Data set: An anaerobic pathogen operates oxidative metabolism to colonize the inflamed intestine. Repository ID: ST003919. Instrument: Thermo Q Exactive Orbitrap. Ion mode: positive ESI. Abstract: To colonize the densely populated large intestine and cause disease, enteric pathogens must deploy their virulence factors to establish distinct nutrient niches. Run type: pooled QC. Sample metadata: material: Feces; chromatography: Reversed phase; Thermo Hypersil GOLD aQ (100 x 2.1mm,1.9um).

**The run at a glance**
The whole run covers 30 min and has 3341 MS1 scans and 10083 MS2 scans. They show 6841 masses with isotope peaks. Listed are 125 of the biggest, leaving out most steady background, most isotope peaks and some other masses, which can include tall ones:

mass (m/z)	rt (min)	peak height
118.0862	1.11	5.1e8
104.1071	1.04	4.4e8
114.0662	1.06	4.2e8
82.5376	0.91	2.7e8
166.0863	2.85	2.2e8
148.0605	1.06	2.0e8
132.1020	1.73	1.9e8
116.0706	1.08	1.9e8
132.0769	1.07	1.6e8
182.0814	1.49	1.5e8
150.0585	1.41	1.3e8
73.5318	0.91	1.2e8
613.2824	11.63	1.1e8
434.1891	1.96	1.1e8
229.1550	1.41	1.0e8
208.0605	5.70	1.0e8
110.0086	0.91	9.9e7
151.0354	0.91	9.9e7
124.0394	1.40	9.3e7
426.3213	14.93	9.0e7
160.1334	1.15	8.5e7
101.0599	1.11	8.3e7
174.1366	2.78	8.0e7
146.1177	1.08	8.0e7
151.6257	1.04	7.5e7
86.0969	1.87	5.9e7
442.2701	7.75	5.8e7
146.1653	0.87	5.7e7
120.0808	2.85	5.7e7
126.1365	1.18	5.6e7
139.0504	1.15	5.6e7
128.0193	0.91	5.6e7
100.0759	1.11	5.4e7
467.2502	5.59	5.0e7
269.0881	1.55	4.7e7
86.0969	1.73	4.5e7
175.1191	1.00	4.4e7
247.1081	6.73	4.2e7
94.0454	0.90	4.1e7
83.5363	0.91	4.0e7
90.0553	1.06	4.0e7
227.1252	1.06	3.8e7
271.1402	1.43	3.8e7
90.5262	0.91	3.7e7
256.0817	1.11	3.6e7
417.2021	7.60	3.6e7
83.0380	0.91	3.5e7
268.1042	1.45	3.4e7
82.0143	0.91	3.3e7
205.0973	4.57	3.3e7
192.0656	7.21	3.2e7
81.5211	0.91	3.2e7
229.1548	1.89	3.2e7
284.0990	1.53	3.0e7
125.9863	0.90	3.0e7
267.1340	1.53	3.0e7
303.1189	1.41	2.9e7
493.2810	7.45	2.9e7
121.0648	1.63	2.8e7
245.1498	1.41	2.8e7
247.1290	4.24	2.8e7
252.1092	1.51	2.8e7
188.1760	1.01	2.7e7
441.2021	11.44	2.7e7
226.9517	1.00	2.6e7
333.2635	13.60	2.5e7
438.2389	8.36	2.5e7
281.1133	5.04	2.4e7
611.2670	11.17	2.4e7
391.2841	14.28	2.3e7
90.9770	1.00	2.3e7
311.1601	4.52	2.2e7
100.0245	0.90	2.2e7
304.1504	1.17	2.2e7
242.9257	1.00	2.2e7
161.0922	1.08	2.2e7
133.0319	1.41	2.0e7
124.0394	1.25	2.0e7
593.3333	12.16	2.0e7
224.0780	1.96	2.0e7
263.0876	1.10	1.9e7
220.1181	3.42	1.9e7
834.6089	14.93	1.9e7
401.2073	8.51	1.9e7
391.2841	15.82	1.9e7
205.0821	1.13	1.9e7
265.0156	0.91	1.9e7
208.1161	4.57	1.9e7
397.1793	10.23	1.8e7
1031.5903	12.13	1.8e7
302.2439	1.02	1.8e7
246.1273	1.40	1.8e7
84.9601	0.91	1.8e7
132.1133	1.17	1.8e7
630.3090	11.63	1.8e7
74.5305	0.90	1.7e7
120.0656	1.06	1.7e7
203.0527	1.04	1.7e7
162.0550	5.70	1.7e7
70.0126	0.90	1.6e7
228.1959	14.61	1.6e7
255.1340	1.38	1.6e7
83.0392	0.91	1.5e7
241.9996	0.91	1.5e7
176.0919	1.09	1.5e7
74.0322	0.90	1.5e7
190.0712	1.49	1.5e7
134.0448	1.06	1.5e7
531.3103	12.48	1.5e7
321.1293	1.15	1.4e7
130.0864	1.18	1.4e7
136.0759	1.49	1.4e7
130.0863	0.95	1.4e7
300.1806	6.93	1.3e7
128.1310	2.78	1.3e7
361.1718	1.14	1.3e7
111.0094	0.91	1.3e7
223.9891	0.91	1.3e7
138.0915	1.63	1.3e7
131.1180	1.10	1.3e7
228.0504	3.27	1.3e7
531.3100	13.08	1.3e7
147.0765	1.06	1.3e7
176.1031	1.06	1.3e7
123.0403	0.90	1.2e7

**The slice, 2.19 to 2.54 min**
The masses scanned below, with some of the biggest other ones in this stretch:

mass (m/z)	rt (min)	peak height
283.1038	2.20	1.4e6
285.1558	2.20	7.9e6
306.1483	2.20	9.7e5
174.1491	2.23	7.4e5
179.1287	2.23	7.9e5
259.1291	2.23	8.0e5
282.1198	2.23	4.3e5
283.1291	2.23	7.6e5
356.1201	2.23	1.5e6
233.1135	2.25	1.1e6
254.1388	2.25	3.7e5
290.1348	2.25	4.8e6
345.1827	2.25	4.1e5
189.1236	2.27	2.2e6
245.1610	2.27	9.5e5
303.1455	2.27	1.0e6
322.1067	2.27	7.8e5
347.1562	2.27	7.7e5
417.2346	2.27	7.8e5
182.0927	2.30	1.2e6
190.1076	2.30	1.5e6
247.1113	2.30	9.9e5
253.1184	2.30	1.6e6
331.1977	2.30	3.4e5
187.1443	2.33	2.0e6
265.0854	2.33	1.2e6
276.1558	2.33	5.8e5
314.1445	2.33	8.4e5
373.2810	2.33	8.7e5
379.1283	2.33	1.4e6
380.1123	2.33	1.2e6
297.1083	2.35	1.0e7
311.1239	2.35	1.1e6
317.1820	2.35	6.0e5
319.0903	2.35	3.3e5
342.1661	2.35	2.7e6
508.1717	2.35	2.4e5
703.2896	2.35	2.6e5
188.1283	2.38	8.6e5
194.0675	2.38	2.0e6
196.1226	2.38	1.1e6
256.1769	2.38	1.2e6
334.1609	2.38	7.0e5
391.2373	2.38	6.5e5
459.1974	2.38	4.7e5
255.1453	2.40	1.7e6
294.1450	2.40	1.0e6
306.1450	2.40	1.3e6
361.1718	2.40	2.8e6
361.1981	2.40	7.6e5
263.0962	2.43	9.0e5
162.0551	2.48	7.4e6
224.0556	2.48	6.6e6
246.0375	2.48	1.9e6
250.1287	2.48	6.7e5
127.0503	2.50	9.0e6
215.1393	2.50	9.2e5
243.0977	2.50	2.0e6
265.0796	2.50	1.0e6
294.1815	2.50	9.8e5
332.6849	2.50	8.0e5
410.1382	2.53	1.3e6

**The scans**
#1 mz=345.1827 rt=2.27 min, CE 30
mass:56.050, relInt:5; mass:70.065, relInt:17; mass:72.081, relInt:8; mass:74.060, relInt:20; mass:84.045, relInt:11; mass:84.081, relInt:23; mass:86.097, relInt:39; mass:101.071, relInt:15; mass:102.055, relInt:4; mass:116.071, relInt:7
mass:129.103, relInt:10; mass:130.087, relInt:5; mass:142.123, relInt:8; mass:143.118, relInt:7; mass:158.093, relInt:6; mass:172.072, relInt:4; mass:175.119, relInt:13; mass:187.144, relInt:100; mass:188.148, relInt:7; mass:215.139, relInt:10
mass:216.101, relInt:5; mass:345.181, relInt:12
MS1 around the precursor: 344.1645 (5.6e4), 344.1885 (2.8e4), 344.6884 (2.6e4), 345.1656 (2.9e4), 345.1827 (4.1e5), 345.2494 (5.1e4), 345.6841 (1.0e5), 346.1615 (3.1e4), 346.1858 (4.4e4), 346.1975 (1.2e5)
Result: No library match. No confident formula. By mass alone: 143.118 C7H15N2O+, 142.123 C8H16NO+, 129.103 C6H13N2O+, 116.071 C5H10NO2+, 101.071 C4H9N2O+, 86.097 C5H12N+, 84.045 C4H6NO+, 74.060 C3H8NO+, 72.081 C4H10N+, 70.065 C4H8N+.

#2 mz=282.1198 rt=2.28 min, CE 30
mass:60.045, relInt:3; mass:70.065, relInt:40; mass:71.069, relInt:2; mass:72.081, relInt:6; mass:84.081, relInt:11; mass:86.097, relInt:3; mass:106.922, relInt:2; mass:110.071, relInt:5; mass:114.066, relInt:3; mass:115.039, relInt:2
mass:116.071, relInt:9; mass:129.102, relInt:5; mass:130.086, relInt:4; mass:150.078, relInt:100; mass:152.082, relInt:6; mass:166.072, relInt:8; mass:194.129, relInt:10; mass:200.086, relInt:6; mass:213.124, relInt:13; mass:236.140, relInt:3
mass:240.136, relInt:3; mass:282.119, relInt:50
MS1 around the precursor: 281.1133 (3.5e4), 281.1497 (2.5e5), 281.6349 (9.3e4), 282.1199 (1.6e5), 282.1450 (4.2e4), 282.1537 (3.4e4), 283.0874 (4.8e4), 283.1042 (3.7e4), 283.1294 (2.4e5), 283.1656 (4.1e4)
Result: Tentative composition C11H16N5O4+. (p = 0.73) The spectrum may be mixed.
Fragment ions: 282.119 C11H16N5O4+ precursor; 194.129 C10H16N3O+ (loss of CN2O3); 166.072 C6H8N5O+; 150.078 C6H8N5+; 129.102 C6H13N2O+; 116.071 C5H10NO2+; 110.071 C5H8N3+; 84.081 C5H10N+; 72.081 C4H10N+; 70.065 C4H8N+

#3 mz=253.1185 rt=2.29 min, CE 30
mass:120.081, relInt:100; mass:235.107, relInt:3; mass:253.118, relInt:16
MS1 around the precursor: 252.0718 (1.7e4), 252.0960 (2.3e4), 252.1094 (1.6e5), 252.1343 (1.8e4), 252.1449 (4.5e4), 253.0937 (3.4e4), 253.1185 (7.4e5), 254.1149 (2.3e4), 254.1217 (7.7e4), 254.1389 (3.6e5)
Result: [M+H]+ of C12H16N2O4; probably H-Phe-Ser-OH, NC(Cc1ccccc1)C(=O)NC(CO)C(=O)O or a near isomer. (p = 0.79). Class: Carboxylic acids and derivatives.
Fragment ions: 253.118 C12H17N2O4+ precursor; 120.081 C8H10N+

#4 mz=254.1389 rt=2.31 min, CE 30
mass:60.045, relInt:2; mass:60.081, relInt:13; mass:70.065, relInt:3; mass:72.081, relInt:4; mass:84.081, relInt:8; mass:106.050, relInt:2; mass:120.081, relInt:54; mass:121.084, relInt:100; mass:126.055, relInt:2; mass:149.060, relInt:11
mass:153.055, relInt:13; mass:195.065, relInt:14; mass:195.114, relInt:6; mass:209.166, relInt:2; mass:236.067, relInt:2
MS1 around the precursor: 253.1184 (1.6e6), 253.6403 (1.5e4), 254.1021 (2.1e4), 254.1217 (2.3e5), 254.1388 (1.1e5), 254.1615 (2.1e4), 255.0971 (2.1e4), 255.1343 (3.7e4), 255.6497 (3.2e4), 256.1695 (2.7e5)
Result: Tentative composition C13H20NO4+. This spectrum alone may not be enough to confirm it. (p = 0.79) The spectrum may be mixed.
Fragment ions: 195.065 C10H11O4+ (loss of C3H9N); 153.055 C8H9O3+; 149.060 C9H9O2+; 120.081 C8H10N+; 84.081 C5H10N+; 72.081 C4H10N+; 60.081 C3H10N+

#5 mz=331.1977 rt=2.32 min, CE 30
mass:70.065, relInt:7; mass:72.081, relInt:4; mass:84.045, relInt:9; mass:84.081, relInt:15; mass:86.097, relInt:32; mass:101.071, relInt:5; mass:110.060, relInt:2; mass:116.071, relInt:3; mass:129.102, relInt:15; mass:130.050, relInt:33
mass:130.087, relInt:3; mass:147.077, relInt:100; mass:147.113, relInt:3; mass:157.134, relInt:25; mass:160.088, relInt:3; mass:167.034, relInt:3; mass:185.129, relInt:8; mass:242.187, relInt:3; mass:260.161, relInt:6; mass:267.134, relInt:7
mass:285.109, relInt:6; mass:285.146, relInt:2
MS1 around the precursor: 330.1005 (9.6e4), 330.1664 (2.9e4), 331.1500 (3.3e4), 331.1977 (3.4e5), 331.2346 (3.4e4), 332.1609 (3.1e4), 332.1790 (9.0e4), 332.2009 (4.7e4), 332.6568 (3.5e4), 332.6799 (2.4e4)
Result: C14H27N4O5+; most likely C14H26N4O5 as [M+H]+. No structure assigned. (p = 0.98).
Chance of each structure for C14H26N4O5 [M+H]+: 0.25 Ala-Leu-Gln, CC(C)CC(NC(=O)C(C)N)C(=O)NC(CCC(N)=O)C(=O)O; 0.11 Ala-Ile-Gln, CCC(C)C(NC(=O)C(C)N)C(=O)NC(CCC(N)=O)C(=O)O; 0.64 something else
Fragment ions: 267.134 C13H19N2O4+; 260.161 C11H22N3O4+ (loss of C3H5NO); 185.129 C9H17N2O2+; 157.134 C8H17N2O+; 147.077 C5H11N2O3+; 130.050 C5H8NO3+; 129.102 C6H13N2O+; 101.071 C4H9N2O+; 86.097 C5H12N+; 84.081 C5H10N+; 84.045 C4H6NO+; 72.081 C4H10N+; 70.065 C4H8N+

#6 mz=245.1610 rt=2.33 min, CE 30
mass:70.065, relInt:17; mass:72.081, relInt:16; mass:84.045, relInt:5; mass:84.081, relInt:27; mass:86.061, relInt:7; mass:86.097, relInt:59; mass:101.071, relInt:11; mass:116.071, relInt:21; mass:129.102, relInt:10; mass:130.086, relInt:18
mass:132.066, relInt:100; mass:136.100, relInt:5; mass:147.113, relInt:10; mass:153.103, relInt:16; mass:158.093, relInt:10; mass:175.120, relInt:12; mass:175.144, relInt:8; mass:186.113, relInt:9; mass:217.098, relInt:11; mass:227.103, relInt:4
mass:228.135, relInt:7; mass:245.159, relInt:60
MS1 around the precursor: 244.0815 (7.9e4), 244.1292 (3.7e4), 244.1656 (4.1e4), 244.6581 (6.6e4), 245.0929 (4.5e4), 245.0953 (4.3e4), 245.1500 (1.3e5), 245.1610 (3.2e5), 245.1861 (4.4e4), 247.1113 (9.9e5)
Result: C10H21N4O3+; most likely C10H20N4O3 as [M+H]+. No structure assigned. (p = 0.83) The spectrum may be mixed.
Fragment ions: 245.159 C10H21N4O3+ precursor; 228.135 C10H18N3O3+ (loss of NH3); 186.113 C9H16NO3+ (loss of CH5N3); 175.144 C8H19N2O2+ (loss of C2H2N2O); 175.120 C6H15N4O2+ (loss of C4H6O); 158.093 C6H12N3O2+ (loss of C4H9NO); 153.103 C8H13N2O+ (loss of C2H8N2O2); 147.113 C6H15N2O2+ (loss of C4H6N2O); 132.066 C5H10NO3+; 130.086 C6H12NO2+; 129.102 C6H13N2O+; 116.071 C5H10NO2+; 101.071 C4H9N2O+; 86.097 C5H12N+; 86.061 C4H8NO+; 84.081 C5H10N+; 84.045 C4H6NO+; 72.081 C4H10N+; 70.065 C4H8N+

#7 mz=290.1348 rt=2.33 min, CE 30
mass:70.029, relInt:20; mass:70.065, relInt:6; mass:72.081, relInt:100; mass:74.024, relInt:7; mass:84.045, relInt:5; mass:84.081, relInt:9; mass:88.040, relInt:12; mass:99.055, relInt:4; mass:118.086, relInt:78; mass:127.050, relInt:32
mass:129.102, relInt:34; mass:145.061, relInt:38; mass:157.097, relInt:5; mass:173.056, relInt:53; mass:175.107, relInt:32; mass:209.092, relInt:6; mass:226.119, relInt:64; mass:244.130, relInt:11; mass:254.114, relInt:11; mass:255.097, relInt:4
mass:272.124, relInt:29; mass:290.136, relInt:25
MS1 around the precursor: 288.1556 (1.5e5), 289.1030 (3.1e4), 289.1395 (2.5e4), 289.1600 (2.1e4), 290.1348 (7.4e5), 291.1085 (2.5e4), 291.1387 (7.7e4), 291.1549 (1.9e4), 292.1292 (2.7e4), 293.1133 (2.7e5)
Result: C11H20N3O6+; most likely C11H19N3O6 as [M+H]+. No structure assigned. (p = 0.99). Class: Polypeptides.
Chance of each structure for C11H19N3O6 [M+H]+: 0.43 Asp-Gly-Val, CC(C)C(NC(=O)CNC(=O)C(N)CC(=O)O)C(=O)O; 0.57 something else
Fragment ions: 290.136 C11H20N3O6+ precursor; 272.124 C11H18N3O5+ (loss of H2O); 255.097 C11H15N2O5+ (loss of H2O + NH3); 254.114 C11H16N3O4+ (loss of 2 H2O); 244.130 C10H18N3O4+ (loss of CH2O2); 226.119 C10H16N3O3+ (loss of CH2O2 + H2O); 209.092 C10H13N2O3+; 175.107 C7H15N2O3+; 173.056 C6H9N2O4+; 157.097 C7H13N2O2+; 145.061 C5H9N2O3+; 129.102 C6H13N2O+; 127.050 C5H7N2O2+; 118.086 C5H12NO2+; 99.055 C4H7N2O+; 88.040 C3H6NO2+; 84.081 C5H10N+; 84.045 C4H6NO+; 74.024 C2H4NO2+; 72.081 C4H10N+; 70.065 C4H8N+; 70.029 C3H4NO+

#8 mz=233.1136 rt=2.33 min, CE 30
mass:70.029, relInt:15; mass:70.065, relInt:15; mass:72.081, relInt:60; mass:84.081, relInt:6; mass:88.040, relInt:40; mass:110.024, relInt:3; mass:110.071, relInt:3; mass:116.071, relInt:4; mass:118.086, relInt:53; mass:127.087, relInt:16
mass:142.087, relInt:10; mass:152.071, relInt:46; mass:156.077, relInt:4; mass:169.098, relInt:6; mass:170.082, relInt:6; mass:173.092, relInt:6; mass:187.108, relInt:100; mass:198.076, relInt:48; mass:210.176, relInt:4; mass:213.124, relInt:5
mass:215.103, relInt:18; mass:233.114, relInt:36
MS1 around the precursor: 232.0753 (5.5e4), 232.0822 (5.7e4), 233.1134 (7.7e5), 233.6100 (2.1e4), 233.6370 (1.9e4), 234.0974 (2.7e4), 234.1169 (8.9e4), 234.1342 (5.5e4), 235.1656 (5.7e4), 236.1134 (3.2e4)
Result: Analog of aspartylleucine (CC(C)CC(NC(=O)C(N)CC(=O)O)C(=O)O); mass difference -14.0157, -CH2. 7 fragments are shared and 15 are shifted. So [M+H]+ of C9H16N2O5. Reads as one CH2 fewer (demethylated form or lower homolog). The formula is firmer than the structure.
Fragment ions: 233.114 C9H17N2O5+ precursor; 215.103 C9H15N2O4+ (loss of H2O); 198.076 C9H12NO4+ (loss of H2O + NH3); 187.108 C8H15N2O3+ (loss of CH2O2); 173.092 C7H13N2O3+ (loss of C2H4O2); 170.082 C8H12NO3+ (loss of CH5NO2); 169.098 C8H13N2O2+ (loss of CH2O2 + H2O); 152.071 C8H10NO2+; 142.087 C7H12NO2+ (loss of C2H5NO3); 127.087 C6H11N2O+; 118.086 C5H12NO2+; 116.071 C5H10NO2+; 110.024 C5H4NO2+; 88.040 C3H6NO2+; 84.081 C5H10N+; 72.081 C4H10N+; 70.065 C4H8N+; 70.029 C3H4NO+

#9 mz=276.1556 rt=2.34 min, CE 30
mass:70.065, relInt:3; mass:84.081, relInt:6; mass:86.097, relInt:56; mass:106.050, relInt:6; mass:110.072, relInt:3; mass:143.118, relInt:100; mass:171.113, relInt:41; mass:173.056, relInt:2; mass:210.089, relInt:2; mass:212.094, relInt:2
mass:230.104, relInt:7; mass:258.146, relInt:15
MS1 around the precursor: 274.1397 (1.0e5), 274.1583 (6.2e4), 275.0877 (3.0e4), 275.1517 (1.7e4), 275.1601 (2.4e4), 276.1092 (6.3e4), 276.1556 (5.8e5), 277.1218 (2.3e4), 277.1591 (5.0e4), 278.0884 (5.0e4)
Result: C11H22N3O5+; most likely C11H21N3O5 as [M+H]+. No structure assigned. (p = 0.95). Class: Polypeptides.
Chance of each structure for C11H21N3O5 [M+H]+: 0.15 Gly-Leu-Ser, CC(C)CC(NC(=O)CN)C(=O)NC(CO)C(=O)O; 0.85 something else
Fragment ions: 258.146 C11H20N3O4+ (loss of H2O); 171.113 C8H15N2O2+; 143.118 C7H15N2O+; 106.050 C3H8NO3+; 86.097 C5H12N+; 84.081 C5H10N+

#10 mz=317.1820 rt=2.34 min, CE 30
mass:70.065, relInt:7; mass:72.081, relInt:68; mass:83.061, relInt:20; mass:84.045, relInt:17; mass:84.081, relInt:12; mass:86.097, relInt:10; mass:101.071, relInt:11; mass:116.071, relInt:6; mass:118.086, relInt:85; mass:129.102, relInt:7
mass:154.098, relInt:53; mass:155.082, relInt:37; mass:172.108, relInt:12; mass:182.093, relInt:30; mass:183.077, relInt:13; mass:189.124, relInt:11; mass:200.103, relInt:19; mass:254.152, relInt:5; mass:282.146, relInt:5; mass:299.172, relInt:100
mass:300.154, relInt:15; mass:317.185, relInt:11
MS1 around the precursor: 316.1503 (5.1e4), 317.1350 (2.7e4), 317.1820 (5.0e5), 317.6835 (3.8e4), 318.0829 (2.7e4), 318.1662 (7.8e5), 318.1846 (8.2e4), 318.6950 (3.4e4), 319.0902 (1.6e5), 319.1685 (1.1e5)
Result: C13H25N4O5+; most likely C13H24N4O5 as [M+H]+. No structure assigned. (p = 0.99).
Chance of each structure for C13H24N4O5 [M+H]+: 0.47 Gln-Ala-Val, CC(NC(=O)C(N)CCC(N)=O)C(=O)NC(C(=O)O)C(C)C; 0.53 something else
Fragment ions: 317.185 C13H25N4O5+ precursor; 299.172 C13H23N4O4+ (loss of H2O); 282.146 C13H20N3O4+ (loss of H2O + NH3); 200.103 C8H14N3O3+; 189.124 C8H17N2O3+; 183.077 C8H11N2O3+; 182.093 C8H12N3O2+; 172.108 C7H14N3O2+; 155.082 C7H11N2O2+; 154.098 C7H12N3O+; 129.102 C6H13N2O+; 118.086 C5H12NO2+; 116.071 C5H10NO2+; 101.071 C4H9N2O+; 86.097 C5H12N+; 84.081 C5H10N+; 84.045 C4H6NO+; 83.061 C4H7N2+; 72.081 C4H10N+; 70.065 C4H8N+

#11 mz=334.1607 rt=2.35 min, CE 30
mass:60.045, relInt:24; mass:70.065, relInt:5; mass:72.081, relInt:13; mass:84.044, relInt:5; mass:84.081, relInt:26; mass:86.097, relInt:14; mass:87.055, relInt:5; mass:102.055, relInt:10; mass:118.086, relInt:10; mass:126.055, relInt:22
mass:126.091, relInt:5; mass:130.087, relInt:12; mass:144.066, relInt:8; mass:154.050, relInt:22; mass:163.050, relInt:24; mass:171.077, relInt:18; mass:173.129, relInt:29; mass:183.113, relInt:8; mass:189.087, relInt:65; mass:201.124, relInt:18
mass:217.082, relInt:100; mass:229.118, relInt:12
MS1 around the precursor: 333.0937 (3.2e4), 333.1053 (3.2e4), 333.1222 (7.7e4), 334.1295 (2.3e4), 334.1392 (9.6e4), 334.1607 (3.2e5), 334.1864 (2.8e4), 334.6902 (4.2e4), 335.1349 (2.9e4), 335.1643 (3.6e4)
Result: Tentatively Ser-Glu-Val, CC(C)C(NC(=O)C(CCC(=O)O)NC(=O)C(N)CO)C(=O)O or a related isomer (C13H23N3O7, [M+H]+). (p = 0.50).
Chance of each structure for C13H23N3O7 [M+H]+: 0.23 Ser-Glu-Val, CC(C)C(NC(=O)C(CCC(=O)O)NC(=O)C(N)CO)C(=O)O; 0.04 Asp-Thr-Val, CC(C)C(NC(=O)C(NC(=O)C(N)CC(=O)O)C(C)O)C(=O)O; 0.73 something else
Fragment ions: 229.118 C10H17N2O4+; 217.082 C8H13N2O5+; 201.124 C9H17N2O3+; 189.087 C7H13N2O4+; 183.113 C9H15N2O2+; 173.129 C8H17N2O2+; 171.077 C7H11N2O3+; 163.050 C8H7N2O2+; 154.050 C7H8NO3+; 144.066 C6H10NO3+; 130.087 C6H12NO2+; 126.091 C7H12NO+; 126.055 C6H8NO2+; 118.086 C5H12NO2+; 102.055 C4H8NO2+; 87.055 C3H7N2O+; 86.097 C5H12N+; 84.081 C5H10N+; 84.044 C4H6NO+; 72.081 C4H10N+; 70.065 C4H8N+; 60.045 C2H6NO+

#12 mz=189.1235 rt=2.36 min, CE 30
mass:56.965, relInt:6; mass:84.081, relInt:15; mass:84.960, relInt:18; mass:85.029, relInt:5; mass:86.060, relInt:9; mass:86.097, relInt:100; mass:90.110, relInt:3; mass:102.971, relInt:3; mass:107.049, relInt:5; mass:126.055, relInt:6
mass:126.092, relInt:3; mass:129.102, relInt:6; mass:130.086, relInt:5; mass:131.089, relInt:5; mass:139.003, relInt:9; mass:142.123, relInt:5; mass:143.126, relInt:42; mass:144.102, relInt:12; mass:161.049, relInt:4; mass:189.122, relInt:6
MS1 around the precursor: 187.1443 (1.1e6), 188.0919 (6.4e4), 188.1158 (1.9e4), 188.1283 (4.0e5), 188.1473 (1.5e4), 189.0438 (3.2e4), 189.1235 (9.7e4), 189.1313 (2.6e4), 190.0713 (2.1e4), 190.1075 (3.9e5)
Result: C8H17N2O3+; most likely C8H16N2O3 as [M+H]+. No structure assigned. (p = 0.87). Class: Carboxylic acids and derivatives.
Chance of each structure for C8H16N2O3 [M+H]+: 0.10 Gly-Ile, CCC(C)C(NC(=O)CN)C(=O)O; 0.90 something else
Fragment ions: 189.122 C8H17N2O3+ precursor; 144.102 C7H14NO2+ (loss of CH3NO); 130.086 C6H12NO2+ (loss of C2H5NO); 129.102 C6H13N2O+ (loss of C2H4O2); 126.055 C6H8NO2+; 107.049 C7H7O+; 86.097 C5H12N+; 86.060 C4H8NO+; 85.029 C4H5O2+; 84.081 C5H10N+

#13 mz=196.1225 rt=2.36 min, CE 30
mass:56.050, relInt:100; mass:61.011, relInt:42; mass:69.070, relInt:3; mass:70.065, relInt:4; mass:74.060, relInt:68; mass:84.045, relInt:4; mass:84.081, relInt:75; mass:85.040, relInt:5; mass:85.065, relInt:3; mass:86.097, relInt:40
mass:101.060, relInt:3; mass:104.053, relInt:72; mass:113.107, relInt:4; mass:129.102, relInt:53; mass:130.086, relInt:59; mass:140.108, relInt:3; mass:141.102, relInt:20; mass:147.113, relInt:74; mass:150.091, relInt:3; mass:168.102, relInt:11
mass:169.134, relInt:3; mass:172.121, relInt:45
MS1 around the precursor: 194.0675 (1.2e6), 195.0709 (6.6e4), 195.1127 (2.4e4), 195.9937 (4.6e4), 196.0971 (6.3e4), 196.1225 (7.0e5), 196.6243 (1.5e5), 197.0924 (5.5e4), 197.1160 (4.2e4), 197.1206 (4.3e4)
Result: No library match. No confident formula. By mass alone: 141.102 C7H13N2O+, 130.086 C6H12NO2+, 129.102 C6H13N2O+, 86.097 C5H12N+, 74.060 C3H8NO+.

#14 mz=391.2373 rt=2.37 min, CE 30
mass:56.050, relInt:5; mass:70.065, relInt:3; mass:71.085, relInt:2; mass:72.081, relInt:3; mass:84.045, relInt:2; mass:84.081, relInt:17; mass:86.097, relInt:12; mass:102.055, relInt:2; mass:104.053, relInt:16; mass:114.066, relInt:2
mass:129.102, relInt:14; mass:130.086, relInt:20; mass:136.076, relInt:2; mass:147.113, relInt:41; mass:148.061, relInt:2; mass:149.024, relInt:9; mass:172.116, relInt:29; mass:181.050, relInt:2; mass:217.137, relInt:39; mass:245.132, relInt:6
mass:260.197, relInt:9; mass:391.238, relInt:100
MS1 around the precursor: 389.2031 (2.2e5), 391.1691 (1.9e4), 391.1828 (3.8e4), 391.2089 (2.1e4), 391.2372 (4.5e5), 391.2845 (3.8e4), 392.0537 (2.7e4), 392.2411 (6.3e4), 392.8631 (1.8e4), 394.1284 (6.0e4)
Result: Tentatively methionylisoleucyllysine, CCC(C)C(NC(=O)C(N)CCSC)C(=O)NC(CCCCN)C(=O)O or a related isomer (C17H34N4O4S, [M+H]+). (p = 0.51).
Fragment ions: 391.238 C17H35N4O4S+ precursor; 260.197 C12H26N3O3+; 245.132 C11H21N2O2S+; 217.137 C10H21N2OS+; 181.050 C9H9O4+; 172.116 C9H18NS+; 149.024 C8H5O3+; 148.061 C5H10NO4+; 147.113 C6H15N2O2+; 136.076 C8H10NO+; 130.086 C6H12NO2+; 129.102 C6H13N2O+; 114.066 C4H8N3O+; 104.053 C4H10NS+; 102.055 C4H8NO2+; 86.097 C5H12N+; 84.081 C5H10N+; 84.045 C4H6NO+; 72.081 C4H10N+; 71.085 C5H11+; 70.065 C4H8N+; 56.050 C3H6N+

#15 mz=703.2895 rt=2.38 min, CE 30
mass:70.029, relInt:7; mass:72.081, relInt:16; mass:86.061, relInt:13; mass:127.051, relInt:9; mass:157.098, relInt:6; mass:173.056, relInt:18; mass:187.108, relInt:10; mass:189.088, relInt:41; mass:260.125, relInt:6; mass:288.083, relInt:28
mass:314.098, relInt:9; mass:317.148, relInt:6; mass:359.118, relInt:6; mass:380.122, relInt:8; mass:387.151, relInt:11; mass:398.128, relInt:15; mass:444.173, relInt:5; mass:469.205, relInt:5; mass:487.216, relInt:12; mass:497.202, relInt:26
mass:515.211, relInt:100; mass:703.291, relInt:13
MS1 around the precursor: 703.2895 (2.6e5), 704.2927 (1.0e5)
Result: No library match. No confident formula. By mass alone: 173.056 C6H9N2O4+, 157.098 C7H13N2O2+, 127.051 C5H7N2O2+, 72.081 C4H10N+, 70.029 C3H4NO+.

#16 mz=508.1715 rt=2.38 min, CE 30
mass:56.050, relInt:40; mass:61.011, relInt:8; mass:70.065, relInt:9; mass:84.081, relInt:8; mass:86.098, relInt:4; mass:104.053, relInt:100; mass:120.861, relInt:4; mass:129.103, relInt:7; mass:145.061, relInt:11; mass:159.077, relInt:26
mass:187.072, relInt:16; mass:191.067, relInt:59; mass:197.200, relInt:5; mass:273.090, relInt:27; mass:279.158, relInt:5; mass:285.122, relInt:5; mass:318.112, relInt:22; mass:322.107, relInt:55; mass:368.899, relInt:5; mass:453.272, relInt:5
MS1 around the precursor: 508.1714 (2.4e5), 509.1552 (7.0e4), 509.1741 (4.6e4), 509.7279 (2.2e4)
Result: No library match. No confident formula. By mass alone: 159.077 C6H11N2O3+, 145.061 C5H9N2O3+, 129.103 C6H13N2O+, 84.081 C5H10N+, 70.065 C4H8N+, 56.050 C3H6N+.

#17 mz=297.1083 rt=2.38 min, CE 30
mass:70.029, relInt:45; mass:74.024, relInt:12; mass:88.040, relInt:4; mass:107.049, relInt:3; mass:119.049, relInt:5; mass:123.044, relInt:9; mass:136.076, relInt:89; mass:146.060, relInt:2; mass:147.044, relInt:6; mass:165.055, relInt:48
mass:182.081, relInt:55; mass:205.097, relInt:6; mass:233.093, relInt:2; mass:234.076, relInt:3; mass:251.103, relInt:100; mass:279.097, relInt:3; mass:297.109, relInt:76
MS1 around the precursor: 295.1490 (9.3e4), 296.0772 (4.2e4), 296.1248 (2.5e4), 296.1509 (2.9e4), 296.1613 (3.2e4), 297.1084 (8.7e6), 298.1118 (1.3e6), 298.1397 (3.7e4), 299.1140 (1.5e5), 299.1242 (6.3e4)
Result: [M+H]+ of C13H16N2O6; best candidate, uncertain: NC(CC(=O)NC(Cc1ccc(O)cc1)C(=O)O)C(=O)O. (p = 0.62).
Chance of each structure for C13H16N2O6 [M+H]+: 0.62 NC(CC(=O)NC(Cc1ccc(O)cc1)C(=O)O)C(=O)O; 0.09 Aspartyltyrosine, NC(CC(=O)O)C(=O)NC(Cc1ccc(O)cc1)C(=O)O; 0.29 something else
Fragment ions: 297.109 C13H17N2O6+ precursor; 251.103 C12H15N2O4+ (loss of CH2O2); 205.097 C11H13N2O2+ (loss of C2H4O4); 182.081 C9H12NO3+; 165.055 C9H9O3+; 147.044 C9H7O2+; 136.076 C8H10NO+; 123.044 C7H7O2+; 119.049 C8H7O+; 88.040 C3H6NO2+; 74.024 C2H4NO2+; 70.029 C3H4NO+

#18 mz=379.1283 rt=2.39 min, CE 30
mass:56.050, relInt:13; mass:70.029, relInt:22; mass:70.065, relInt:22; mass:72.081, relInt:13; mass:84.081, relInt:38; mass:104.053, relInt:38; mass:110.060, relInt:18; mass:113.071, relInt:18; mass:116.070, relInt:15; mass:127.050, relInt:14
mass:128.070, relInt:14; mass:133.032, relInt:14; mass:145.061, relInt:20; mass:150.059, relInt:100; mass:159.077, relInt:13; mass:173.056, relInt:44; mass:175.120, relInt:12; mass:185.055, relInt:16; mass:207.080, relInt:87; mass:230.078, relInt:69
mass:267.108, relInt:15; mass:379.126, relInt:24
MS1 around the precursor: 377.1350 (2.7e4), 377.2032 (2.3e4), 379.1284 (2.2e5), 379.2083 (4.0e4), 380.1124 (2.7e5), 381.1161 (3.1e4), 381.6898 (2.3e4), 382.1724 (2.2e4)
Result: C13H23N4O7S+; most likely C13H22N4O7S as [M+H]+. No structure assigned. (p = 0.96).
Fragment ions: 379.126 C13H23N4O7S+ precursor; 267.108 C11H15N4O4+; 230.078 C8H12N3O5+; 207.080 C7H15N2O3S+; 175.120 C6H15N4O2+; 173.056 C6H9N2O4+; 159.077 C6H11N2O3+; 150.059 C5H12NO2S+; 145.061 C5H9N2O3+; 133.032 C5H9O2S+; 128.070 C6H10NO2+; 127.050 C5H7N2O2+; 116.070 C5H10NO2+; 113.071 C5H9N2O+; 110.060 C6H8NO+; 104.053 C4H10NS+; 84.081 C5H10N+; 72.081 C4H10N+; 70.065 C4H8N+; 70.029 C3H4NO+; 56.050 C3H6N+

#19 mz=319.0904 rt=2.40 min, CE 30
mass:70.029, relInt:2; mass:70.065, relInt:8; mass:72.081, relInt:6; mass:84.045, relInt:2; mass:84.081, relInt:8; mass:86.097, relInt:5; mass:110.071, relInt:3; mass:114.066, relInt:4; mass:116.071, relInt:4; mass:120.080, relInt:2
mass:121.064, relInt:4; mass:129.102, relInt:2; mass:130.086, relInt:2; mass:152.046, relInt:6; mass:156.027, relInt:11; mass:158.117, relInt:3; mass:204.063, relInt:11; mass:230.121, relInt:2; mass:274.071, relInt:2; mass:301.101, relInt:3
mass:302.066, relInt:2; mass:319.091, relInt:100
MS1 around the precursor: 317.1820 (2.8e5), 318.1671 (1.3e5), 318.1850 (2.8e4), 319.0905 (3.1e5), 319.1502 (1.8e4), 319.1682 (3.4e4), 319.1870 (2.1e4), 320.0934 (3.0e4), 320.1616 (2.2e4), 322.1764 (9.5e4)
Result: Appears at about the same time as scan 17, and the two masses fit one molecule, C13H16N2O6, as [M+H]+ there and [M+Na]+ here. The ion is then C13H16N2NaO6+.
Fragment ions: 319.091 C13H16N2NaO6+ precursor; 204.063 C9H11NNaO3+; 156.027 C4H7NNaO4+; 130.086 C6H12NO2+; 129.102 C6H13N2O+; 121.064 C8H9O+; 120.080 C8H10N+; 116.071 C5H10NO2+; 86.097 C5H12N+; 84.081 C5H10N+; 84.045 C4H6NO+; 72.081 C4H10N+; 70.065 C4H8N+; 70.029 C3H4NO+

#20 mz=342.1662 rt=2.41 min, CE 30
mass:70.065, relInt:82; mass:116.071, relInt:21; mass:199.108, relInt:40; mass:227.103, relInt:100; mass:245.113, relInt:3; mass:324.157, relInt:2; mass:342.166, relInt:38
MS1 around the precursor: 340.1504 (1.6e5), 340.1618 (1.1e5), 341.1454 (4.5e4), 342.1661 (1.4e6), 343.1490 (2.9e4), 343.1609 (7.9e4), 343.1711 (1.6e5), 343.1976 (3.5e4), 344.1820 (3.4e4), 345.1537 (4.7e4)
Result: [M+H]+ of C15H23N3O6; probably Pro-Glu-Pro, O=C(O)CCC(NC(=O)C1CCCN1)C(=O)N1CCCC1C(=O)O or a near isomer. (p = 0.73). Class: Polypeptides.
Fragment ions: 342.166 C15H24N3O6+ precursor; 227.103 C10H15N2O4+; 199.108 C9H15N2O3+; 116.071 C5H10NO2+; 70.065 C4H8N+

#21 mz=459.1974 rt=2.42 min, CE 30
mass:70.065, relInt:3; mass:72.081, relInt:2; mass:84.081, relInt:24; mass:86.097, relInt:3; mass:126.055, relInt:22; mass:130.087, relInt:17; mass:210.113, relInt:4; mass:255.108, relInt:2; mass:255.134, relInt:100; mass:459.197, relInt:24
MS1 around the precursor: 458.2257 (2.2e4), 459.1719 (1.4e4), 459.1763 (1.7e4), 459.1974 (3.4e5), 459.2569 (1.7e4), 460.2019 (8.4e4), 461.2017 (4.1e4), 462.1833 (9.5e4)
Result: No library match. Ranked ion formulas (unconfirmed): C20H31N2O10+, score 0.74. Under C20H31N2O10+: peaks explained: 255.134 C12H19N2O4+, 210.113 C11H16NO3+, 130.087 C6H12NO2+, 126.055 C6H8NO2+, 84.081 C5H10N+.

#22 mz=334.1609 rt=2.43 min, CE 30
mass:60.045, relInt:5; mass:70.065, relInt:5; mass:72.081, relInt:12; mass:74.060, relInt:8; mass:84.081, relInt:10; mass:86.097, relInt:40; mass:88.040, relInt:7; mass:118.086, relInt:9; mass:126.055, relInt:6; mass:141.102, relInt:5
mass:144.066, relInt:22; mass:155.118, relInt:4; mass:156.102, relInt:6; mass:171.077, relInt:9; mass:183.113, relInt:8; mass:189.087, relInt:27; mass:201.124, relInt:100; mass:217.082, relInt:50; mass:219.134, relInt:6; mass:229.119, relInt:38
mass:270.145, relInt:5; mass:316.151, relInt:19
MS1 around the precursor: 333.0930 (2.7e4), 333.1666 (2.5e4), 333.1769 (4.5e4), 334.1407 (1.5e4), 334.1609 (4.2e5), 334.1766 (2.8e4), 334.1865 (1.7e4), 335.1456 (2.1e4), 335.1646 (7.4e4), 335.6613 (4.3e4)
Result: C13H24N3O7+; most likely C13H23N3O7 as [M+H]+. No structure assigned. (p = 1.00).
Fragment ions: 316.151 C13H22N3O6+ (loss of H2O); 270.145 C12H20N3O4+ (loss of CH2O2 + H2O); 229.119 C10H17N2O4+; 219.134 C9H19N2O4+; 217.082 C8H13N2O5+; 201.124 C9H17N2O3+; 189.087 C7H13N2O4+; 183.113 C9H15N2O2+; 171.077 C7H11N2O3+; 156.102 C8H14NO2+; 155.118 C8H15N2O+; 144.066 C6H10NO3+; 141.102 C7H13N2O+; 126.055 C6H8NO2+; 118.086 C5H12NO2+; 88.040 C3H6NO2+; 86.097 C5H12N+; 84.081 C5H10N+; 74.060 C3H8NO+; 72.081 C4H10N+; 70.065 C4H8N+; 60.045 C2H6NO+

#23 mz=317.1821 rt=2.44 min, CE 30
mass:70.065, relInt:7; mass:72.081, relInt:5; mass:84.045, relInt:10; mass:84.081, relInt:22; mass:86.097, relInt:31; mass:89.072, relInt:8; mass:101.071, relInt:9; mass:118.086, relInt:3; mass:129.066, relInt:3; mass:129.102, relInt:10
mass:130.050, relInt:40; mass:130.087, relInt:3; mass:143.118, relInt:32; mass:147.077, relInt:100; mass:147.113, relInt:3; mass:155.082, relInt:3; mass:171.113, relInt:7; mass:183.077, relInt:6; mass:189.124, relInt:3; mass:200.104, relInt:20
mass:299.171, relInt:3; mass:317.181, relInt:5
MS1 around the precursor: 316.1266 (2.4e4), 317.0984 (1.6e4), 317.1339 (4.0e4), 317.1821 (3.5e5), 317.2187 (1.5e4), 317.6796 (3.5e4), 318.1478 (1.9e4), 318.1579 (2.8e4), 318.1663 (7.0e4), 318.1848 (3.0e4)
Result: C13H25N4O5+; most likely C13H24N4O5 as [M+H]+. No structure assigned. (p = 0.97).
Chance of each structure for C13H24N4O5 [M+H]+: 0.17 Gly-Leu-Gln, CC(C)CC(NC(=O)CN)C(=O)NC(CCC(N)=O)C(=O)O; 0.12 Gly-Ile-Gln, CCC(C)C(NC(=O)CN)C(=O)NC(CCC(N)=O)C(=O)O; 0.71 something else
Fragment ions: 317.181 C13H25N4O5+ precursor; 200.104 C8H14N3O3+; 183.077 C8H11N2O3+; 171.113 C8H15N2O2+; 147.077 C5H11N2O3+; 143.118 C7H15N2O+; 130.050 C5H8NO3+; 129.102 C6H13N2O+; 101.071 C4H9N2O+; 89.072 C3H9N2O+; 86.097 C5H12N+; 84.081 C5H10N+; 84.045 C4H6NO+; 72.081 C4H10N+; 70.065 C4H8N+

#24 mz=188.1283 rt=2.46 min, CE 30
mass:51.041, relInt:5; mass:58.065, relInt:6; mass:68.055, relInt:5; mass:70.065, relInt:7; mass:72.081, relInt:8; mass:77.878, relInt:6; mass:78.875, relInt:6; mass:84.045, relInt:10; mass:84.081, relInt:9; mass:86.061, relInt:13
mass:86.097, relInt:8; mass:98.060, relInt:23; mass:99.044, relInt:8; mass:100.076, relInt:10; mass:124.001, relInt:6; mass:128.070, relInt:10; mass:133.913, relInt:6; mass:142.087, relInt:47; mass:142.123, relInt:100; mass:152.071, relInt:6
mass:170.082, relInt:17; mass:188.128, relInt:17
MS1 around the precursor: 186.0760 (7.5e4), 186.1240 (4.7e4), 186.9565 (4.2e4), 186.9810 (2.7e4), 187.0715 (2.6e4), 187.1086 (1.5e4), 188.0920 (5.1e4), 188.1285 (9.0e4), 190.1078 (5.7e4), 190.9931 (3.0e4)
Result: C9H18NO3+; most likely C9H17NO3 as [M+H]+. No structure assigned. (p = 0.93).
Chance of each structure for C9H17NO3 [M+H]+: 0.20 4-methyl-2-(2-oxopropylamino)pentanoic acid, CC(=O)CNC(CC(C)C)C(=O)O; 0.05 3-methyl-2-(2-oxopropylamino)pentanoic acid, CCC(C)C(NCC(C)=O)C(=O)O; 0.75 something else
Fragment ions: 188.128 C9H18NO3+ precursor; 142.123 C8H16NO+ (loss of CH2O2); 142.087 C7H12NO2+ (loss of C2H6O); 128.070 C6H10NO2+ (loss of C3H8O); 100.076 C5H10NO+ (loss of C4H8O2); 99.044 C5H7O2+ (loss of C4H11NO); 98.060 C5H8NO+ (loss of C4H10O2); 86.097 C5H12N+; 86.061 C4H8NO+; 84.081 C5H10N+; 84.045 C4H6NO+; 72.081 C4H10N+; 70.065 C4H8N+; 58.065 C3H8N+

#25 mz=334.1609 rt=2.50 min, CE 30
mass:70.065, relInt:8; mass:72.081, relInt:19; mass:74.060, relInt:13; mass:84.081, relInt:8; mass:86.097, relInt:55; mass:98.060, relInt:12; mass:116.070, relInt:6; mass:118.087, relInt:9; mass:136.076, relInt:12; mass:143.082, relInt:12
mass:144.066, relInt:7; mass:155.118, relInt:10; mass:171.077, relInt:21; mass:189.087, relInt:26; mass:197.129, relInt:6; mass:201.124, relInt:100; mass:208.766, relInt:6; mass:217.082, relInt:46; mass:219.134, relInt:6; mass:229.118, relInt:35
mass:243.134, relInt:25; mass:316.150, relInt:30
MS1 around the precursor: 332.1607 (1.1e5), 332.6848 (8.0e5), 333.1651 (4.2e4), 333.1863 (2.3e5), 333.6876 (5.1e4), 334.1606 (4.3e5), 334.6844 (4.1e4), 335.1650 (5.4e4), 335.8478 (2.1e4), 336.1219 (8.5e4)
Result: C13H24N3O7+; most likely C13H23N3O7 as [M+H]+. No structure assigned. (p = 0.98).
Fragment ions: 316.150 C13H22N3O6+ (loss of H2O); 243.134 C11H19N2O4+ (loss of C2H5NO3); 229.118 C10H17N2O4+; 219.134 C9H19N2O4+; 217.082 C8H13N2O5+; 201.124 C9H17N2O3+; 197.129 C10H17N2O2+; 189.087 C7H13N2O4+; 171.077 C7H11N2O3+; 155.118 C8H15N2O+; 144.066 C6H10NO3+; 143.082 C6H11N2O2+; 136.076 C8H10NO+; 118.087 C5H12NO2+; 116.070 C5H10NO2+; 98.060 C5H8NO+; 86.097 C5H12N+; 84.081 C5H10N+; 74.060 C3H8NO+; 72.081 C4H10N+; 70.065 C4H8N+

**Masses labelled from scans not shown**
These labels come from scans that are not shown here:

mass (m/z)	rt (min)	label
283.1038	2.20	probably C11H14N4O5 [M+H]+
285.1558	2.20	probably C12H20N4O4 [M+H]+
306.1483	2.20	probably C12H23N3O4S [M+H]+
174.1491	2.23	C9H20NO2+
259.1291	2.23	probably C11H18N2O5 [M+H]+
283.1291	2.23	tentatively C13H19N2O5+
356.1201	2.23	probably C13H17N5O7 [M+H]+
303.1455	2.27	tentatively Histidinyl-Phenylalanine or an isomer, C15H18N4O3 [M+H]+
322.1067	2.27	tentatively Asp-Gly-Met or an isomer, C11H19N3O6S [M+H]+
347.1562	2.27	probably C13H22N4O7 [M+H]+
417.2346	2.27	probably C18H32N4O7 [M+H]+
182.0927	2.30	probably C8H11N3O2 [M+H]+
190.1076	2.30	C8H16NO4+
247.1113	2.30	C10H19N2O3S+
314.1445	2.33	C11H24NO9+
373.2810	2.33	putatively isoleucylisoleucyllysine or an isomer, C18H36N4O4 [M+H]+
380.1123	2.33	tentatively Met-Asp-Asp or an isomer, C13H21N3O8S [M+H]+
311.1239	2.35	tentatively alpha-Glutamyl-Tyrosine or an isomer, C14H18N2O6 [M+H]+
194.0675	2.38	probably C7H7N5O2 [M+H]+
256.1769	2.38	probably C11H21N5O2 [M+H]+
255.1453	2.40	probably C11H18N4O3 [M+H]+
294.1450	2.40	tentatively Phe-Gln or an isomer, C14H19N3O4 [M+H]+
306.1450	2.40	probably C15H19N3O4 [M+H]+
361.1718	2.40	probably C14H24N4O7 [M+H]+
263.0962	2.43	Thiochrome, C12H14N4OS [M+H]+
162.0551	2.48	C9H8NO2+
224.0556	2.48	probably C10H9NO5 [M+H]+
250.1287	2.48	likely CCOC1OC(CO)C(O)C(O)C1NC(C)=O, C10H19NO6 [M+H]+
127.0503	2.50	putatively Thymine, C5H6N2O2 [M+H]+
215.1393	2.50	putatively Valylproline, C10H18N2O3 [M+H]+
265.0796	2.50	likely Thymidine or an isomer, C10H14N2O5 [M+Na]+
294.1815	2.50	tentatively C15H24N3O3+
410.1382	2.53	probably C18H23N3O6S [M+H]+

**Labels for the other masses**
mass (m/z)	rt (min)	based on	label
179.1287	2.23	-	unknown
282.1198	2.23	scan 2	tentatively C11H16N5O4+ (the spectrum may be mixed)
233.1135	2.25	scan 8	probably C9H16N2O5 [M+H]+
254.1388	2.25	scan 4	tentatively C13H20NO4+ (the spectrum may be mixed)
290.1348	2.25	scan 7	probably C11H19N3O6 [M+H]+
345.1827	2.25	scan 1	unknown
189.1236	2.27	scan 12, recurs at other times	probably C8H16N2O3 [M+H]+ (perhaps background, or a peak's tail)
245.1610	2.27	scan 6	probably C10H20N4O3 [M+H]+ (the spectrum may be mixed)
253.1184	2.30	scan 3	likely H-Phe-Ser-OH or an isomer, C12H16N2O4 [M+H]+
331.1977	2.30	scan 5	probably C14H26N4O5 [M+H]+
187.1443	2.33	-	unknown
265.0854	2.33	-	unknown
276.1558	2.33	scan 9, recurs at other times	probably C11H21N3O5 [M+H]+ (perhaps background, or a peak's tail)
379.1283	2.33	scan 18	probably C13H22N4O7S [M+H]+
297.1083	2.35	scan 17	tentatively NC(CC(=O)NC(Cc1ccc(O)cc1)C(=O)O)C(=O)O, C13H16N2O6 [M+H]+
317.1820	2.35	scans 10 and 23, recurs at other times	probably C13H24N4O5 [M+H]+ (perhaps background, or a peak's tail)
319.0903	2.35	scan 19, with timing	probably [M+Na]+ of the molecule that gives 297.1083 (tentatively NC(CC(=O)NC(Cc1ccc(O)cc1)C(=O)O)C(=O)O)
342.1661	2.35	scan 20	likely Pro-Glu-Pro or an isomer, C15H23N3O6 [M+H]+
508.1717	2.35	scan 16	unknown
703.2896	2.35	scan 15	unknown
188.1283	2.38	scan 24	probably C9H17NO3 [M+H]+
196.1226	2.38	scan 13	unknown
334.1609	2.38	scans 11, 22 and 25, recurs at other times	tentatively Ser-Glu-Val or an isomer, C13H23N3O7 [M+H]+ (perhaps background, or a peak's tail)
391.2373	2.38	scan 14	tentatively methionylisoleucyllysine or an isomer, C17H34N4O4S [M+H]+
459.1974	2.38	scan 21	unknown
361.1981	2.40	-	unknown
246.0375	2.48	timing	probably [M+Na]+ of the molecule that gives 224.0556 (C10H9NO5)
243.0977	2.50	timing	probably [M+H]+ of the molecule that gives 265.0796 (likely Thymidine or an isomer)
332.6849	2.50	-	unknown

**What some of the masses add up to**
- At 2.35 min, 2 masses probably come from one molecule, tentatively NC(CC(=O)NC(Cc1ccc(O)cc1)C(=O)O)C(=O)O (C13H16N2O6): 297.1083 [M+H]+ and 319.0903 [M+Na]+.
- At 2.48 min, 2 masses probably come from one molecule, C10H9NO5: 224.0556 [M+H]+ and 246.0375 [M+Na]+.
- At 2.50 min, 2 masses probably come from one molecule, likely Thymidine or an isomer (C10H14N2O5): 265.0796 [M+Na]+ and 243.0977 [M+H]+.